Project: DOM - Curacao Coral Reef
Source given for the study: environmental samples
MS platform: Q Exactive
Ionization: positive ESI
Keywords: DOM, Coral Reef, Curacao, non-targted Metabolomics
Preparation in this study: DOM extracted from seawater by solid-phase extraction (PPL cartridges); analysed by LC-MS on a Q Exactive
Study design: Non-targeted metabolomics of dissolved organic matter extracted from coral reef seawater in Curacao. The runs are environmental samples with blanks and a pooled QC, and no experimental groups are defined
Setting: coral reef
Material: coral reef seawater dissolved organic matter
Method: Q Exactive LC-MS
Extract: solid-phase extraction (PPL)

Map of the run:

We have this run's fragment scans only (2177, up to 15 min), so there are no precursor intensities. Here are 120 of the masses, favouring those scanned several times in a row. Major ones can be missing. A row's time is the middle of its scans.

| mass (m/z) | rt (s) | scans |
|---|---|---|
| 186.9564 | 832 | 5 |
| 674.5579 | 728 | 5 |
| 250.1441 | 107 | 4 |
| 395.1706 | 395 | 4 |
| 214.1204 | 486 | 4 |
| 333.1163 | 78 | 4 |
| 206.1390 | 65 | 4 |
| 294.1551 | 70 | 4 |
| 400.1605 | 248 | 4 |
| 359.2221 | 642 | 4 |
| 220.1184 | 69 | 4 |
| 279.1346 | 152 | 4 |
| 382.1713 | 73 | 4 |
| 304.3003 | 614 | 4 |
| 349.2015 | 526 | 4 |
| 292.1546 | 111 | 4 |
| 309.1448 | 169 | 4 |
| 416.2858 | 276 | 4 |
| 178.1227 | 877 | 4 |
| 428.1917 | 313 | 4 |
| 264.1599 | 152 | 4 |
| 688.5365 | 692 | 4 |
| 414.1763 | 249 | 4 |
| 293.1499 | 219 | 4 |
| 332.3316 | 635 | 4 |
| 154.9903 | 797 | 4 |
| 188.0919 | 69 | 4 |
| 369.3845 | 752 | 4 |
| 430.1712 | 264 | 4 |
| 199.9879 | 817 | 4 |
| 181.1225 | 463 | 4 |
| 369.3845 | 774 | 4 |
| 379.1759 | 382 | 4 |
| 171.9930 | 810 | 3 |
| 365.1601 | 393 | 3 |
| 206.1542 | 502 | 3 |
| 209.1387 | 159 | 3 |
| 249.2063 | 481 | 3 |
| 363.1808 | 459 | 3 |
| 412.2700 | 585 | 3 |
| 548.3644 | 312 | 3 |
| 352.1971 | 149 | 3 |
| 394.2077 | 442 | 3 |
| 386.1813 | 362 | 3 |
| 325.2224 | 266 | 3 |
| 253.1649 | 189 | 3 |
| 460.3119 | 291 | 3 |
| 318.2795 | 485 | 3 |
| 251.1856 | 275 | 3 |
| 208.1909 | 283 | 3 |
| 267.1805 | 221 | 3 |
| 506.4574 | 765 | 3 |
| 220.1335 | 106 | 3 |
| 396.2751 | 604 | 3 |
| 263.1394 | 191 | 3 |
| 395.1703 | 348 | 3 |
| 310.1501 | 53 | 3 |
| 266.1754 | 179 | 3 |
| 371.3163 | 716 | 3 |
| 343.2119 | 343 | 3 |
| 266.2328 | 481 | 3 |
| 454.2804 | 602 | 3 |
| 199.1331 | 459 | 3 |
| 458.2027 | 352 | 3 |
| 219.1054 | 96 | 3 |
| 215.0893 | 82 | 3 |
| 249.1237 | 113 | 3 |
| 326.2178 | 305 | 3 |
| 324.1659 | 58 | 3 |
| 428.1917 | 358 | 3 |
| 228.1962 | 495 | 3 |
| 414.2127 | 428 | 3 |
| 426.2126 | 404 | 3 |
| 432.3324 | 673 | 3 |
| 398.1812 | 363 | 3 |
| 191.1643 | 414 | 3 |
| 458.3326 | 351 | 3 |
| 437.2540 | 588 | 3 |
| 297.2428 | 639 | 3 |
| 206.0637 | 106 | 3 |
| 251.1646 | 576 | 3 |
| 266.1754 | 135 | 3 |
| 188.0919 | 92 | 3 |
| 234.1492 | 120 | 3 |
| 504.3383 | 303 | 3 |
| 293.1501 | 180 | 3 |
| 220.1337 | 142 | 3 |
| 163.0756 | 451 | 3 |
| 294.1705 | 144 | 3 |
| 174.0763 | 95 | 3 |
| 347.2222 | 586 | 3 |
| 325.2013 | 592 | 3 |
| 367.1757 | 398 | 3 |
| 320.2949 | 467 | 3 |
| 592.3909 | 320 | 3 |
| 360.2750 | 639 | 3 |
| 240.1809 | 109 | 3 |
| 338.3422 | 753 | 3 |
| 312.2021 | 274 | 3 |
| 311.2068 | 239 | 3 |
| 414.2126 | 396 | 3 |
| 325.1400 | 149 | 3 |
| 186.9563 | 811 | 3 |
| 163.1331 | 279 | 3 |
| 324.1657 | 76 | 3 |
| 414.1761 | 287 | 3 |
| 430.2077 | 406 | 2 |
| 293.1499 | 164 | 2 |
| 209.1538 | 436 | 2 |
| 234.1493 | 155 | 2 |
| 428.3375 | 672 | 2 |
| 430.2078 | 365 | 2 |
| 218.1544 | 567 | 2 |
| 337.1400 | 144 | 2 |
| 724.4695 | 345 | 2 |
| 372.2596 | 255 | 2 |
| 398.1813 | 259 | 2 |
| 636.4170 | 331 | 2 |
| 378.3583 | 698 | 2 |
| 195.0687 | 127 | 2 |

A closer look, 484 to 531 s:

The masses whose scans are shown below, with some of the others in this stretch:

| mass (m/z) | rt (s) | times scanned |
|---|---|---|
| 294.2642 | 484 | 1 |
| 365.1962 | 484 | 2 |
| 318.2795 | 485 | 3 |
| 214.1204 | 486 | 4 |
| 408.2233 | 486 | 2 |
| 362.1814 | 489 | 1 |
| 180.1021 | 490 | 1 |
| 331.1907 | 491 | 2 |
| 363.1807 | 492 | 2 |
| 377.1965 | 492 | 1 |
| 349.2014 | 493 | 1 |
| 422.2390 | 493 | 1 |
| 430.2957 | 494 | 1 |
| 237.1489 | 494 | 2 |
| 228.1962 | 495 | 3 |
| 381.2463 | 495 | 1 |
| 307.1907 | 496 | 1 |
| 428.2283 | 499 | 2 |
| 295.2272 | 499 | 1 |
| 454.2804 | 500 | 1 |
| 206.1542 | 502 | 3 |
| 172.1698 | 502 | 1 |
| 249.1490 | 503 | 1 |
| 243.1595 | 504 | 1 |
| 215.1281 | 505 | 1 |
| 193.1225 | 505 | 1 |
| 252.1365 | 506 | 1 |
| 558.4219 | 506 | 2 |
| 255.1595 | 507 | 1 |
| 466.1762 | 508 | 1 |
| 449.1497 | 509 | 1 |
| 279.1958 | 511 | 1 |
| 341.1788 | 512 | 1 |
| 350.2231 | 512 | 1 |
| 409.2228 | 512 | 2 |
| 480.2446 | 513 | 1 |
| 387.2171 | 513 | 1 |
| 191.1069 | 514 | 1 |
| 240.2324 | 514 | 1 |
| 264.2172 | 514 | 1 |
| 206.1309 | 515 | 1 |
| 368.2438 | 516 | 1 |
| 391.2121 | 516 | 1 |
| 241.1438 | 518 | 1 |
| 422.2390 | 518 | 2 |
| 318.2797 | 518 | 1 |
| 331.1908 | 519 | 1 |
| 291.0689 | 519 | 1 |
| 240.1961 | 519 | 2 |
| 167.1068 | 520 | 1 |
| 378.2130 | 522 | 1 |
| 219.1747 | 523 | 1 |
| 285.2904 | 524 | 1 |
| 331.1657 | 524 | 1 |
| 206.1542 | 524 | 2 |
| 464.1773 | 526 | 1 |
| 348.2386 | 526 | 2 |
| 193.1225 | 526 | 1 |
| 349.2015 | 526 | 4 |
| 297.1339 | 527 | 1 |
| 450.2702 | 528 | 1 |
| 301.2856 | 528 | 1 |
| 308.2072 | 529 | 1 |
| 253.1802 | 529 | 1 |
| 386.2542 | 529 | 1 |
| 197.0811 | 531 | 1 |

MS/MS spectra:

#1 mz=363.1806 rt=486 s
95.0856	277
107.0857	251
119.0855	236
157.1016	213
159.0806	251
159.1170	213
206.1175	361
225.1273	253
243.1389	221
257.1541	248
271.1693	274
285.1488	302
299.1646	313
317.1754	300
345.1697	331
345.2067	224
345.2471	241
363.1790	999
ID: C20H27O6+; most likely C20H26O6 as [M+H]+. No structure assigned. (p = 0.83).
Peak formulas, by exact mass: m/z 95.0856 C7H11+; m/z 107.0857 C8H11+; m/z 119.0855 C9H11+; m/z 157.1016 C12H13+; m/z 159.0806 C11H11O+; m/z 159.1170 C12H15+; m/z 225.1273 C16H17O+; m/z 243.1389 C16H19O2+; m/z 257.1541 C17H21O2+; m/z 271.1693 C18H23O2+ (C2H4O4 lost); m/z 285.1488 C18H21O3+ (C2H6O3 lost); m/z 299.1646 C19H23O3+ (CH2O2 + H2O lost); m/z 317.1754 C19H25O4+ (CH2O2 lost); m/z 345.1697 C20H25O5+ (H2O lost); m/z 363.1790 C20H27O6+ precursor

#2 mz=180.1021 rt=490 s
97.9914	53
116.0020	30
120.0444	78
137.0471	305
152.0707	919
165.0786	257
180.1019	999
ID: [M+H]+ of C10H13NO2; best candidate, uncertain: ethyl 4-(methylamino)benzoate, CCOC(=O)c1ccc(NC)cc1. (p = 0.54). Class: Benzene and substituted derivatives.
Ranked candidates for C10H13NO2 [M+H]+: 0.54 ethyl 4-(methylamino)benzoate, CCOC(=O)c1ccc(NC)cc1; 0.46 something else
Peak formulas, by exact mass: m/z 120.0444 C7H6NO+ (C3H8O lost); m/z 137.0471 C7H7NO2+•; m/z 152.0707 C8H10NO2+ (C2H4 lost); m/z 165.0786 C9H11NO2+•; m/z 180.1019 C10H14NO2+ precursor

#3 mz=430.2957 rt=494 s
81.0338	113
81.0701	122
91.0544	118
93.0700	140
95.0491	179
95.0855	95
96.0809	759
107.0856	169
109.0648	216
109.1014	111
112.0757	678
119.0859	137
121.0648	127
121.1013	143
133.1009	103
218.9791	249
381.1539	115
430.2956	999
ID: The ion is C26H40NO4+. A better scan would help confirm this. (p = 0.95).
Peak formulas, by exact mass: m/z 81.0338 C5H5O+; m/z 81.0701 C6H9+; m/z 91.0544 C7H7+; m/z 93.0700 C7H9+; m/z 95.0491 C6H7O+; m/z 95.0855 C7H11+; m/z 96.0809 C6H10N+; m/z 107.0856 C8H11+; m/z 109.0648 C7H9O+; m/z 109.1014 C8H13+; m/z 112.0757 C6H10NO+; m/z 119.0859 C9H11+; m/z 121.0648 C8H9O+; m/z 121.1013 C9H13+; m/z 133.1009 C10H13+; m/z 430.2956 C26H40NO4+ precursor

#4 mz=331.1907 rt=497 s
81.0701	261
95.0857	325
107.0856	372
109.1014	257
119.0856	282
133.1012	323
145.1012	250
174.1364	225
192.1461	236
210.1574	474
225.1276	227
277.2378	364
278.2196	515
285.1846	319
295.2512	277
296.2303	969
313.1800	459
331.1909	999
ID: The ion is C20H27O4+. (p = 0.96).
Peak formulas, by exact mass: m/z 81.0701 C6H9+; m/z 95.0857 C7H11+; m/z 107.0856 C8H11+; m/z 109.1014 C8H13+; m/z 119.0856 C9H11+; m/z 133.1012 C10H13+; m/z 145.1012 C11H13+; m/z 225.1276 C16H17O+; m/z 285.1846 C19H25O2+ (CH2O2 lost); m/z 313.1800 C20H25O3+ (H2O lost); m/z 331.1909 C20H27O4+ precursor

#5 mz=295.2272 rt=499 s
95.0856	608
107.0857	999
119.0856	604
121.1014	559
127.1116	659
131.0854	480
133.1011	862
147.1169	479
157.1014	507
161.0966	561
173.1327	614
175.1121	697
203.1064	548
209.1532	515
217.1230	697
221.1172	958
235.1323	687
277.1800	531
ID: C18H31O3+; most likely C18H30O3 as [M+H]+. No structure assigned. (p = 0.83).
Peak formulas, by exact mass: m/z 95.0856 C7H11+; m/z 107.0857 C8H11+; m/z 119.0856 C9H11+; m/z 121.1014 C9H13+; m/z 127.1116 C8H15O+; m/z 131.0854 C10H11+; m/z 133.1011 C10H13+; m/z 147.1169 C11H15+; m/z 157.1014 C12H13+; m/z 161.0966 C11H13O+; m/z 209.1532 C13H21O2+ (C5H10O lost)

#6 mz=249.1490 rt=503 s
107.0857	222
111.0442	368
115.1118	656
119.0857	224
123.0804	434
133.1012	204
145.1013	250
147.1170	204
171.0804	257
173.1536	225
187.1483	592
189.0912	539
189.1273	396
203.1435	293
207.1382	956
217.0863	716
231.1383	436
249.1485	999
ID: C15H21O3+; most likely C15H20O3 as [M+H]+. No structure assigned. (p = 0.79).
Peak formulas, by exact mass: m/z 107.0857 C8H11+; m/z 111.0442 C6H7O2+; m/z 115.1118 C7H15O+; m/z 119.0857 C9H11+; m/z 123.0804 C8H11O+; m/z 133.1012 C10H13+; m/z 145.1013 C11H13+; m/z 147.1170 C11H15+; m/z 171.0804 C12H11O+; m/z 187.1483 C14H19+ (CH2O3 lost); m/z 189.0912 C12H13O2+ (C3H8O lost); m/z 189.1273 C13H17O+ (C2H4O2 lost); m/z 203.1435 C14H19O+ (CH2O2 lost); m/z 207.1382 C13H19O2+ (C2H2O lost); m/z 231.1383 C15H19O2+ (H2O lost); m/z 249.1485 C15H21O3+ precursor

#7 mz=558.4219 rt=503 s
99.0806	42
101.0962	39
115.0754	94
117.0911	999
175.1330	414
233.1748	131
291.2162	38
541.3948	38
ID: [M+NH4]+ of C27H56O10; best candidate, uncertain: PPG (9), CC(O)COC(C)COC(C)COC(C)COC(C)COC(C)COC(C)COC(C)COC(C)CO. (p = 0.67). Class: Organooxygen compounds.
Ranked candidates for C27H56O10 [M+NH4]+: 0.67 PPG (9), CC(O)COC(C)COC(C)COC(C)COC(C)COC(C)COC(C)COC(C)COC(C)CO; 0.33 something else
Peak formulas, by exact mass: m/z 99.0806 C6H11O+; m/z 115.0754 C6H11O2+; m/z 117.0911 C6H13O2+; m/z 175.1330 C9H19O3+; m/z 233.1748 C12H25O4+

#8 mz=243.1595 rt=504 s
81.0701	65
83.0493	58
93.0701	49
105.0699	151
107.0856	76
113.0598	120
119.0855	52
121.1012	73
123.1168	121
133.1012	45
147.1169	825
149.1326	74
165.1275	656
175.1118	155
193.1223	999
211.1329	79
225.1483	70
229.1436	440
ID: A weak lead: FA 12:2;O2 methyl ester, C13H22O4, [M+H]+. (p = 0.53).
Peak formulas, by exact mass: m/z 81.0701 C6H9+; m/z 83.0493 C5H7O+; m/z 93.0701 C7H9+; m/z 105.0699 C8H9+; m/z 107.0856 C8H11+; m/z 113.0598 C6H9O2+; m/z 119.0855 C9H11+; m/z 121.1012 C9H13+; m/z 123.1168 C9H15+; m/z 133.1012 C10H13+; m/z 147.1169 C11H15+; m/z 149.1326 C11H17+ (C2H6O4 lost); m/z 165.1275 C11H17O+ (C2H6O3 lost); m/z 175.1118 C12H15O+; m/z 193.1223 C12H17O2+; m/z 211.1329 C12H19O3+ (CH4O lost); m/z 225.1483 C13H21O3+ (H2O lost); m/z 229.1436 C12H21O4+ (CH2 lost)

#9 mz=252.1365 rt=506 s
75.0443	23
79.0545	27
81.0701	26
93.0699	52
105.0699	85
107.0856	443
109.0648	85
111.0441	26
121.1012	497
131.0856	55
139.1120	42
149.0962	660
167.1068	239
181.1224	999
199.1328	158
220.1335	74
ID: Tentative formulas, best first: C10H23NO4P+ 0.47. Fragments with one fitting formula: 149.0962 C10H13O+, 131.0856 C10H11+, 121.1012 C9H13+, 109.0648 C7H9O+, 107.0856 C8H11+, 105.0699 C8H9+, 93.0699 C7H9+.

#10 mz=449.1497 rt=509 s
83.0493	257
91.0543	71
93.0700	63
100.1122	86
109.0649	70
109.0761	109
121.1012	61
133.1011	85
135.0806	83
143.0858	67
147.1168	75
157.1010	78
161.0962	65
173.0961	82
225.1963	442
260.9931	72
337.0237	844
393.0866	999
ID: Ion formula probably C19H31O8P2+. A better scan would help confirm this. (p = 0.71).
Ranked candidates for C19H30O8P2 [M+H]+: 0.32 CC(C)(C)c1ccc(OP2(=O)OCC3(COP(=O)(O)OC3)CO2)c(C(C)(C)C)c1; 0.68 something else
Peak formulas, by exact mass: m/z 83.0493 C5H7O+; m/z 91.0543 C7H7+; m/z 93.0700 C7H9+; m/z 109.0649 C7H9O+; m/z 121.1012 C9H13+; m/z 133.1011 C10H13+; m/z 135.0806 C9H11O+; m/z 143.0858 C11H11+; m/z 147.1168 C11H15+; m/z 157.1010 C12H13+; m/z 161.0962 C11H13O+; m/z 173.0961 C12H13O+; m/z 260.9931 C5H11O8P2+; m/z 337.0237 C11H15O8P2+; m/z 393.0866 C15H23O8P2+ (C4H8 lost)

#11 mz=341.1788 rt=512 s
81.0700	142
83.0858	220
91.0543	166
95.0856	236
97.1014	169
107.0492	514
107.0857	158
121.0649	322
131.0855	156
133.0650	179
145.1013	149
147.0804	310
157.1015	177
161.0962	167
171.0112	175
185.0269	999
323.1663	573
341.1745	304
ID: Ion formula probably C18H29O4S+. (p = 0.76).
Peak formulas, by exact mass: m/z 81.0700 C6H9+; m/z 83.0858 C6H11+; m/z 91.0543 C7H7+; m/z 95.0856 C7H11+; m/z 97.1014 C7H13+; m/z 107.0492 C7H7O+; m/z 107.0857 C8H11+; m/z 121.0649 C8H9O+; m/z 131.0855 C10H11+; m/z 133.0650 C9H9O+; m/z 145.1013 C11H13+; m/z 147.0804 C10H11O+; m/z 157.1015 C12H13+; m/z 161.0962 C11H13O+; m/z 171.0112 C7H7O3S+; m/z 185.0269 C8H9O3S+; m/z 341.1745 C18H29O4S+ precursor

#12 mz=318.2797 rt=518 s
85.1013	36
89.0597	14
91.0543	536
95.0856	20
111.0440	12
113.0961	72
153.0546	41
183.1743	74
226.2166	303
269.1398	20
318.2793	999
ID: C21H36NO+; most likely C21H36NO as [M]+. No structure assigned. (p = 0.85). Class: Benzene and substituted derivatives.
Ranked candidates for C21H36NO [M]+: 0.18 CCCCCCC(=O)CCCCC[N+](C)(C)Cc1ccccc1 (in silico); 0.82 something else
Peak formulas, by exact mass: m/z 85.1013 C6H13+; m/z 91.0543 C7H7+; m/z 113.0961 C7H13O+; m/z 183.1743 C12H23O+; m/z 226.2166 C14H28NO+ (C7H8 lost); m/z 318.2793 C21H36NO+ precursor

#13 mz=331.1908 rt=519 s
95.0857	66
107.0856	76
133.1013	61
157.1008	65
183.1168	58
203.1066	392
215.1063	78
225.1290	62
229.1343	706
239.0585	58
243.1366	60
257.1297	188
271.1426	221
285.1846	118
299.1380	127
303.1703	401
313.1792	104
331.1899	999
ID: Ion formula probably C20H27O4+.

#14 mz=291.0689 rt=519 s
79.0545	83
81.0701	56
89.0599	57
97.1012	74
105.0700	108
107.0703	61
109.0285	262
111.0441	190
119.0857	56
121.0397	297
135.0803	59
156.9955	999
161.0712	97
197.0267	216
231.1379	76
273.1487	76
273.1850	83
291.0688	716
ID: Tentatively 4-((4-(Allyloxy)phenyl)sulfonyl)phenol, C=CCOc1ccc(S(=O)(=O)c2ccc(O)cc2)cc1 or a related isomer (C15H14O4S, [M+H]+). (p = 0.55).
Ranked candidates for C15H14O4S [M+H]+: 0.18 4-((4-(Allyloxy)phenyl)sulfonyl)phenol, C=CCOc1ccc(S(=O)(=O)c2ccc(O)cc2)cc1; 0.10 4-(4-hydroxyphenyl)sulfonyl-2-prop-2-enylphenol, C=CCc1cc(S(=O)(=O)c2ccc(O)cc2)ccc1O; 0.72 something else
Peak formulas, by exact mass: m/z 79.0545 C6H7+; m/z 81.0701 C6H9+; m/z 105.0700 C8H9+; m/z 109.0285 C6H5O2+; m/z 111.0441 C6H7O2+; m/z 119.0857 C9H11+; m/z 135.0803 C9H11O+; m/z 156.9955 C6H5O3S+; m/z 197.0267 C9H9O3S+ (C6H6O lost); m/z 291.0688 C15H15O4S+ precursor

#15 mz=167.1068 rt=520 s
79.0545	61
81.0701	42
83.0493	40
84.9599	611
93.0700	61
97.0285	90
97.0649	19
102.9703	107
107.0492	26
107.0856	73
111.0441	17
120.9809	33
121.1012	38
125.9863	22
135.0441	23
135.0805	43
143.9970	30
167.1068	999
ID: C10H15O2+; most likely C10H14O2 as [M+H]+. No structure assigned.

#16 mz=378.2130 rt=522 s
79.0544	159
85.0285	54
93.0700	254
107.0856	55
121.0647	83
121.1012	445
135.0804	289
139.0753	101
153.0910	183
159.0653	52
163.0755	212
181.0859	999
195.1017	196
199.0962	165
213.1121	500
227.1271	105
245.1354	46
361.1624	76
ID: C17H32NO8+; most likely C17H28O8 as [M+NH4]+. No structure assigned. (p = 0.92). Class: Carboxylic acids and derivatives. A better scan would help confirm this.
Ranked candidates for C17H28O8 [M+NH4]+: 0.19 4,6,8-triacetyloxynonan-2-yl acetate, CC(=O)OC(C)CC(CC(CC(C)OC(C)=O)OC(C)=O)OC(C)=O; 0.13 [5-acetyloxy-3,3-bis(2-acetyloxyethyl)pentyl] acetate, CC(=O)OCCC(CCOC(C)=O)(CCOC(C)=O)CCOC(C)=O; 0.05 [(2R,3R,4R,5S)-3,4,5-triacetyloxynonan-2-yl] acetate, CCCCC(OC(C)=O)C(OC(C)=O)C(OC(C)=O)C(C)OC(C)=O; 0.63 something else
Peak formulas, by exact mass: m/z 79.0544 C6H7+; m/z 85.0285 C4H5O2+; m/z 93.0700 C7H9+; m/z 107.0856 C8H11+; m/z 121.0647 C8H9O+; m/z 121.1012 C9H13+; m/z 135.0804 C9H11O+; m/z 139.0753 C8H11O2+; m/z 153.0910 C9H13O2+; m/z 159.0653 C7H11O4+; m/z 163.0755 C10H11O2+; m/z 181.0859 C10H13O3+; m/z 195.1017 C11H15O3+; m/z 199.0962 C10H15O4+; m/z 213.1121 C11H17O4+; m/z 227.1271 C12H19O4+

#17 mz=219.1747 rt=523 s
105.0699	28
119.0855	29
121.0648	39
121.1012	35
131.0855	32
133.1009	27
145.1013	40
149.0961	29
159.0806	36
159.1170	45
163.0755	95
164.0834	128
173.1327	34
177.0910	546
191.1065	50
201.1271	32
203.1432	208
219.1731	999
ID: The ion is C15H23O+.

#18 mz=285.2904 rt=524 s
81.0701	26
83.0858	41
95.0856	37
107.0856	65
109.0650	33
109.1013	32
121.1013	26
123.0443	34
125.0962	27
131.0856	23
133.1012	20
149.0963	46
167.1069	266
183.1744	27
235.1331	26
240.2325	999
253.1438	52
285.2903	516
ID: Likely N-[3-(Dimethylamino)propyl]dodecanamide, CCCCCCCCCCCC(=O)NCCCN(C)C or a close isomer (C17H36N2O, [M+H]+). (p = 0.72).
Peak formulas, by exact mass: m/z 83.0858 C6H11+; m/z 107.0856 C8H11+; m/z 240.2325 C15H30NO+ (C2H7N lost); m/z 285.2903 C17H37N2O+ precursor

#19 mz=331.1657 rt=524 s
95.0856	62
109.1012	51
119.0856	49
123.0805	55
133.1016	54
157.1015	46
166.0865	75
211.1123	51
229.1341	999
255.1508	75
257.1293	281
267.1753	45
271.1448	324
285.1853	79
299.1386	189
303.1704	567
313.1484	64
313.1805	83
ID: C18H23N2O4+; most likely C18H22N2O4 as [M+H]+. No structure assigned. (p = 0.73).
Ranked candidates for C18H22N2O4 [M+H]+: 0.22 CCC1=C(C)C(=O)NC1=Cc1[nH]c(C=O)c(CCC(=O)OC)c1C; 0.11 CCC1=C(C)C(=Cc2[nH]c(C=O)c(CCC(=O)OC)c2C)NC1=O; 0.67 something else
Peak formulas, by exact mass: m/z 95.0856 C7H11+; m/z 109.1012 C8H13+; m/z 119.0856 C9H11+; m/z 123.0805 C8H11O+; m/z 133.1016 C10H13+; m/z 157.1015 C12H13+; m/z 166.0865 C9H12NO2+; m/z 211.1123 C15H15O+; m/z 229.1341 C14H17N2O+; m/z 257.1293 C15H17N2O2+ (C3H6O2 lost); m/z 271.1448 C16H19N2O2+ (C2H4O2 lost); m/z 299.1386 C17H19N2O3+ (CH4O lost); m/z 303.1704 C17H23N2O3+ (CO lost)

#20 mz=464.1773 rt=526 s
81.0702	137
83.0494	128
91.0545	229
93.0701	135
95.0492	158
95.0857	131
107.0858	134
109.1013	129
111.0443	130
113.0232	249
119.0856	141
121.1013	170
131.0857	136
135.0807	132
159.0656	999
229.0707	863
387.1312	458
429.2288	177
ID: C19H30NO12+; most likely C19H26O12 as [M+NH4]+. No structure assigned. A better scan would help confirm this. (p = 0.90).
Peak formulas, by exact mass: m/z 81.0702 C6H9+; m/z 83.0494 C5H7O+; m/z 91.0545 C7H7+; m/z 93.0701 C7H9+; m/z 95.0492 C6H7O+; m/z 95.0857 C7H11+; m/z 107.0858 C8H11+; m/z 109.1013 C8H13+; m/z 111.0443 C6H7O2+; m/z 113.0232 C5H5O3+; m/z 119.0856 C9H11+; m/z 121.1013 C9H13+; m/z 131.0857 C10H11+; m/z 135.0807 C9H11O+; m/z 159.0656 C7H11O4+; m/z 229.0707 C10H13O6+

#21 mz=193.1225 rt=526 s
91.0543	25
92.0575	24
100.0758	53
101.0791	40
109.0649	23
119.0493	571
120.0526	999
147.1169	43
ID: The ion is C12H17O2+.

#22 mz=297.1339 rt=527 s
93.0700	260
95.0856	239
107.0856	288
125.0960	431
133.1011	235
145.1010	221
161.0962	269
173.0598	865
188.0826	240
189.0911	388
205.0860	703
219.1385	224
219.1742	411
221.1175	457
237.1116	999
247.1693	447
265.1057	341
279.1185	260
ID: C15H21O6+; most likely C15H20O6 as [M+H]+. No structure assigned. (p = 0.81).
Peak formulas, by exact mass: m/z 93.0700 C7H9+; m/z 95.0856 C7H11+; m/z 107.0856 C8H11+; m/z 125.0960 C8H13O+; m/z 133.1011 C10H13+; m/z 145.1010 C11H13+; m/z 161.0962 C11H13O+; m/z 188.0826 C12H12O2+•; m/z 189.0911 C12H13O2+; m/z 205.0860 C12H13O3+ (C3H8O3 lost); m/z 219.1385 C14H19O2+ (CH2O4 lost); m/z 221.1175 C13H17O3+ (C2H4O3 lost); m/z 237.1116 C13H17O4+ (C2H4O2 lost)

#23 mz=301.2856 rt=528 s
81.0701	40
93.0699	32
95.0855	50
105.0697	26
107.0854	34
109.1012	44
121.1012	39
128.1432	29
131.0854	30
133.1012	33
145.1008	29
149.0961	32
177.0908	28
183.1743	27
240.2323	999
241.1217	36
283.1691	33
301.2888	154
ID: C17H37N2O2+; most likely C17H36N2O2 as [M+H]+. No structure assigned. (p = 0.81).
Ranked candidates for C17H36N2O2 [M+H]+: 0.21 lauramidopropyl dimethylamine oxide, CCCCCCCCCCCC(=O)NCCC[N+](C)(C)[O-]; 0.79 something else
Peak formulas, by exact mass: m/z 81.0701 C6H9+; m/z 95.0855 C7H11+; m/z 109.1012 C8H13+; m/z 240.2323 C15H30NO+ (C2H7NO lost)

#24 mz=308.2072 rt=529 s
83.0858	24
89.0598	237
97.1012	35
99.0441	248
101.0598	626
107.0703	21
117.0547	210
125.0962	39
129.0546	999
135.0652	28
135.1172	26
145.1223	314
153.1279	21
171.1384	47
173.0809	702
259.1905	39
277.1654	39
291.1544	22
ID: C14H30NO6+; most likely C14H26O6 as [M+NH4]+. No structure assigned. (p = 0.99).
Ranked candidates for C14H26O6 [M+NH4]+: 0.14 CCCCOCCOCCOC(=O)CCCC(=O)OC (in silico); 0.05 6-[2-(2-butoxyethoxy)ethoxy]-6-oxohexanoic acid, CCCCOCCOCCOC(=O)CCCCC(=O)O; 0.81 something else
Peak formulas, by exact mass: m/z 89.0598 C4H9O2+; m/z 99.0441 C5H7O2+; m/z 101.0598 C5H9O2+; m/z 117.0547 C5H9O3+; m/z 129.0546 C6H9O3+; m/z 145.1223 C8H17O2+; m/z 171.1384 C10H19O2+

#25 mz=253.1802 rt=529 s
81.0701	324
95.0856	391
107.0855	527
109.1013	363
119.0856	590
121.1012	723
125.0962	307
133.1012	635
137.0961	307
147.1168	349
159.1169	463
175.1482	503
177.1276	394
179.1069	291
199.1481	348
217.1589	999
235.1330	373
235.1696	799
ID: C15H25O3+; most likely C15H24O3 as [M+H]+. No structure assigned. (p = 0.85).
Peak formulas, by exact mass: m/z 81.0701 C6H9+; m/z 95.0856 C7H11+; m/z 107.0855 C8H11+; m/z 109.1013 C8H13+; m/z 119.0856 C9H11+; m/z 121.1012 C9H13+; m/z 125.0962 C8H13O+; m/z 133.1012 C10H13+; m/z 137.0961 C9H13O+; m/z 147.1168 C11H15+; m/z 159.1169 C12H15+; m/z 175.1482 C13H19+ (C2H6O3 lost); m/z 177.1276 C12H17O+ (C3H8O2 lost); m/z 179.1069 C11H15O2+ (C4H10O lost); m/z 199.1481 C15H19+ (3 H2O lost); m/z 217.1589 C15H21O+ (2 H2O lost); m/z 235.1696 C15H23O2+ (H2O lost)

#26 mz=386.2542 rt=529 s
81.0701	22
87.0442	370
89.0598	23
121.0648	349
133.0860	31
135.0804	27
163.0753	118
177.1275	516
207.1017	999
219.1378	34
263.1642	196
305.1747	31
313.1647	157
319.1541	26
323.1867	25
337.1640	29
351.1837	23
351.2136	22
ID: [M+NH4]+ of C20H32O6, probably Cc1cc(CCC(=O)OCCOCCOCCO)cc(C(C)(C)C)c1O. (p = 0.79). Class: Benzene and substituted derivatives.
Ranked candidates for C20H32O6 [M+NH4]+: 0.79 Cc1cc(CCC(=O)OCCOCCOCCO)cc(C(C)(C)C)c1O; 0.21 something else
Peak formulas, by exact mass: m/z 87.0442 C4H7O2+; m/z 121.0648 C8H9O+; m/z 163.0753 C10H11O2+; m/z 177.1275 C12H17O+ (*Cc1cc(C)c(O)c(C(C)(C)C)c1); m/z 207.1017 C12H15O3+; m/z 313.1647 C16H25O6+ (*c1cc(CCC(=O)OCCOCCOCCO)cc(C)c1O)

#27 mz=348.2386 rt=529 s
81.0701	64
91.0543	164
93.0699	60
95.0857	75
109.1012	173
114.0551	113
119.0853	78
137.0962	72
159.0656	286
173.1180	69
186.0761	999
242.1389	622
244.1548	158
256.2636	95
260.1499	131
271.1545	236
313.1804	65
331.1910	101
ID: Ion formula probably C17H34NO6+. (p = 0.84).
Peak formulas, by exact mass: m/z 81.0701 C6H9+; m/z 91.0543 C7H7+; m/z 93.0699 C7H9+; m/z 95.0857 C7H11+; m/z 109.1012 C8H13+; m/z 114.0551 C5H8NO2+; m/z 119.0853 C9H11+; m/z 137.0962 C9H13O+; m/z 159.0656 C7H11O4+; m/z 173.1180 C9H17O3+; m/z 186.0761 C8H12NO4+; m/z 244.1548 C12H22NO4+; m/z 260.1499 C12H22NO5+ (C5H12O lost); m/z 271.1545 C14H23O5+

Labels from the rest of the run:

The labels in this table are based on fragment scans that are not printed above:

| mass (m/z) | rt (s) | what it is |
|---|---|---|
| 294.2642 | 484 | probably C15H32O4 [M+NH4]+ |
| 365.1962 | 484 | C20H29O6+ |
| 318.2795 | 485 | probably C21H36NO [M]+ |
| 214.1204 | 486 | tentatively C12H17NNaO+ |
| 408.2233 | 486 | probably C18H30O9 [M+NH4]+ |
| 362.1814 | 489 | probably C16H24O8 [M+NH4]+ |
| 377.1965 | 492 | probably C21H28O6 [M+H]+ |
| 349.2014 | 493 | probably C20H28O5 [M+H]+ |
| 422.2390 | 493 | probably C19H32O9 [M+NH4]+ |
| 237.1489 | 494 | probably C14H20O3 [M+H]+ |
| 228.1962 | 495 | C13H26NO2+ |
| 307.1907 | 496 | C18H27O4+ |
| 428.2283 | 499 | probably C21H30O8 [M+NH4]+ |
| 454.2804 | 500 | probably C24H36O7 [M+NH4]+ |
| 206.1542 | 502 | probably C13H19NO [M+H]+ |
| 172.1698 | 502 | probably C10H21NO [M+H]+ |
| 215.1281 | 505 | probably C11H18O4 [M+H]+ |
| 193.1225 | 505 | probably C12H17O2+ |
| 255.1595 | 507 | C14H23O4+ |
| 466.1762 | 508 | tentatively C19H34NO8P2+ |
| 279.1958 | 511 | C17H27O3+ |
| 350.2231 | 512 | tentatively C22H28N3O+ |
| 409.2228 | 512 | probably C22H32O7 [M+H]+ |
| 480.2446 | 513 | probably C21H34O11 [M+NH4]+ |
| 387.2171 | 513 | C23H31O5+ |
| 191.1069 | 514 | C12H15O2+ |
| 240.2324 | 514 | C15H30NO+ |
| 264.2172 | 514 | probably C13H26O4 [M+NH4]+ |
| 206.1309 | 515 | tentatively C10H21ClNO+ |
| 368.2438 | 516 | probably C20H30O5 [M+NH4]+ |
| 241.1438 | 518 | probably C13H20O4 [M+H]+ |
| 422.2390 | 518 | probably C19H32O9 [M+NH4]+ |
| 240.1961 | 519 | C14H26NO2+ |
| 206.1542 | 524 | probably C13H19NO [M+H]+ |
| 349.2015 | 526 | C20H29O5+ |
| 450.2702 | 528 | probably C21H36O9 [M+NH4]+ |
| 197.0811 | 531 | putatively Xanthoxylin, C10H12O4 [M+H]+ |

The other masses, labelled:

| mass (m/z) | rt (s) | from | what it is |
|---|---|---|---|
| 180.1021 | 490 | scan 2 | tentatively ethyl 4-(methylamino)benzoate, C10H13NO2 [M+H]+ |
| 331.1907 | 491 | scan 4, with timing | probably [M+H-H2O]+ of the molecule that gives 349.2014 (C20H28O5) |
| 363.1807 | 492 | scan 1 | probably C20H26O6 [M+H]+ |
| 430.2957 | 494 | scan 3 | probably C26H40NO4+ |
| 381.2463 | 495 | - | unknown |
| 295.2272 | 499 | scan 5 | probably C18H30O3 [M+H]+ |
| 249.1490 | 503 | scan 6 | probably C15H20O3 [M+H]+ |
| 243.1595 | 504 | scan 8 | tentatively FA 12:2;O2 methyl ester, C13H22O4 [M+H]+ |
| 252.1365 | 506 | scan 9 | unknown |
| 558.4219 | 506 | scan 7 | tentatively PPG (9), C27H56O10 [M+NH4]+, usually a lab contaminant |
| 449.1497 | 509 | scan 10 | tentatively C19H31O8P2+ |
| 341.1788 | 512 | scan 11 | tentatively C18H29O4S+ |
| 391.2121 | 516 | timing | probably [M+H-H2O]+ of the molecule that gives 409.2228 (C22H32O7) |
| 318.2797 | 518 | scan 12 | probably C21H36NO [M]+ |
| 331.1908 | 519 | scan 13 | tentatively C20H27O4+ |
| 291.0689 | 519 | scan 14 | tentatively 4-((4-(Allyloxy)phenyl)sulfonyl)phenol or an isomer, C15H14O4S [M+H]+, usually a lab contaminant |
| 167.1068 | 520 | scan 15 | probably C10H14O2 [M+H]+ |
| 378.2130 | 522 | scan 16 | probably C17H28O8 [M+NH4]+ |
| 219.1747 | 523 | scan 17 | probably C15H23O+ |
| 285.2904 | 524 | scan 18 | likely N-[3-(Dimethylamino)propyl]dodecanamide or an isomer, C17H36N2O [M+H]+, usually a lab contaminant |
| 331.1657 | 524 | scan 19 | probably C18H22N2O4 [M+H]+ |
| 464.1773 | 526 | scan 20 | probably C19H26O12 [M+NH4]+ |
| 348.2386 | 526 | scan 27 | tentatively C17H34NO6+ |
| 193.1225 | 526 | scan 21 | probably C12H17O2+ |
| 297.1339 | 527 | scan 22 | probably C15H20O6 [M+H]+ |
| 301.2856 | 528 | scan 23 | probably C17H36N2O2 [M+H]+ |
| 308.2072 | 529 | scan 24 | probably C14H26O6 [M+NH4]+ |
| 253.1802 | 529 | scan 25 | probably C15H24O3 [M+H]+ |
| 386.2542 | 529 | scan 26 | likely Cc1cc(CCC(=O)OCCOCCOCCO)cc(C(C)(C)C)c1O, C20H32O6 [M+NH4]+, usually a lab contaminant |

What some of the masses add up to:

- At 493 s, 2 masses probably come from one molecule, C20H28O5: 349.2014 [M+H]+ and 331.1907 [M+H-H2O]+.
- At 512 s, 2 masses probably come from one molecule, C22H32O7: 409.2228 [M+H]+ and 391.2121 [M+H-H2O]+.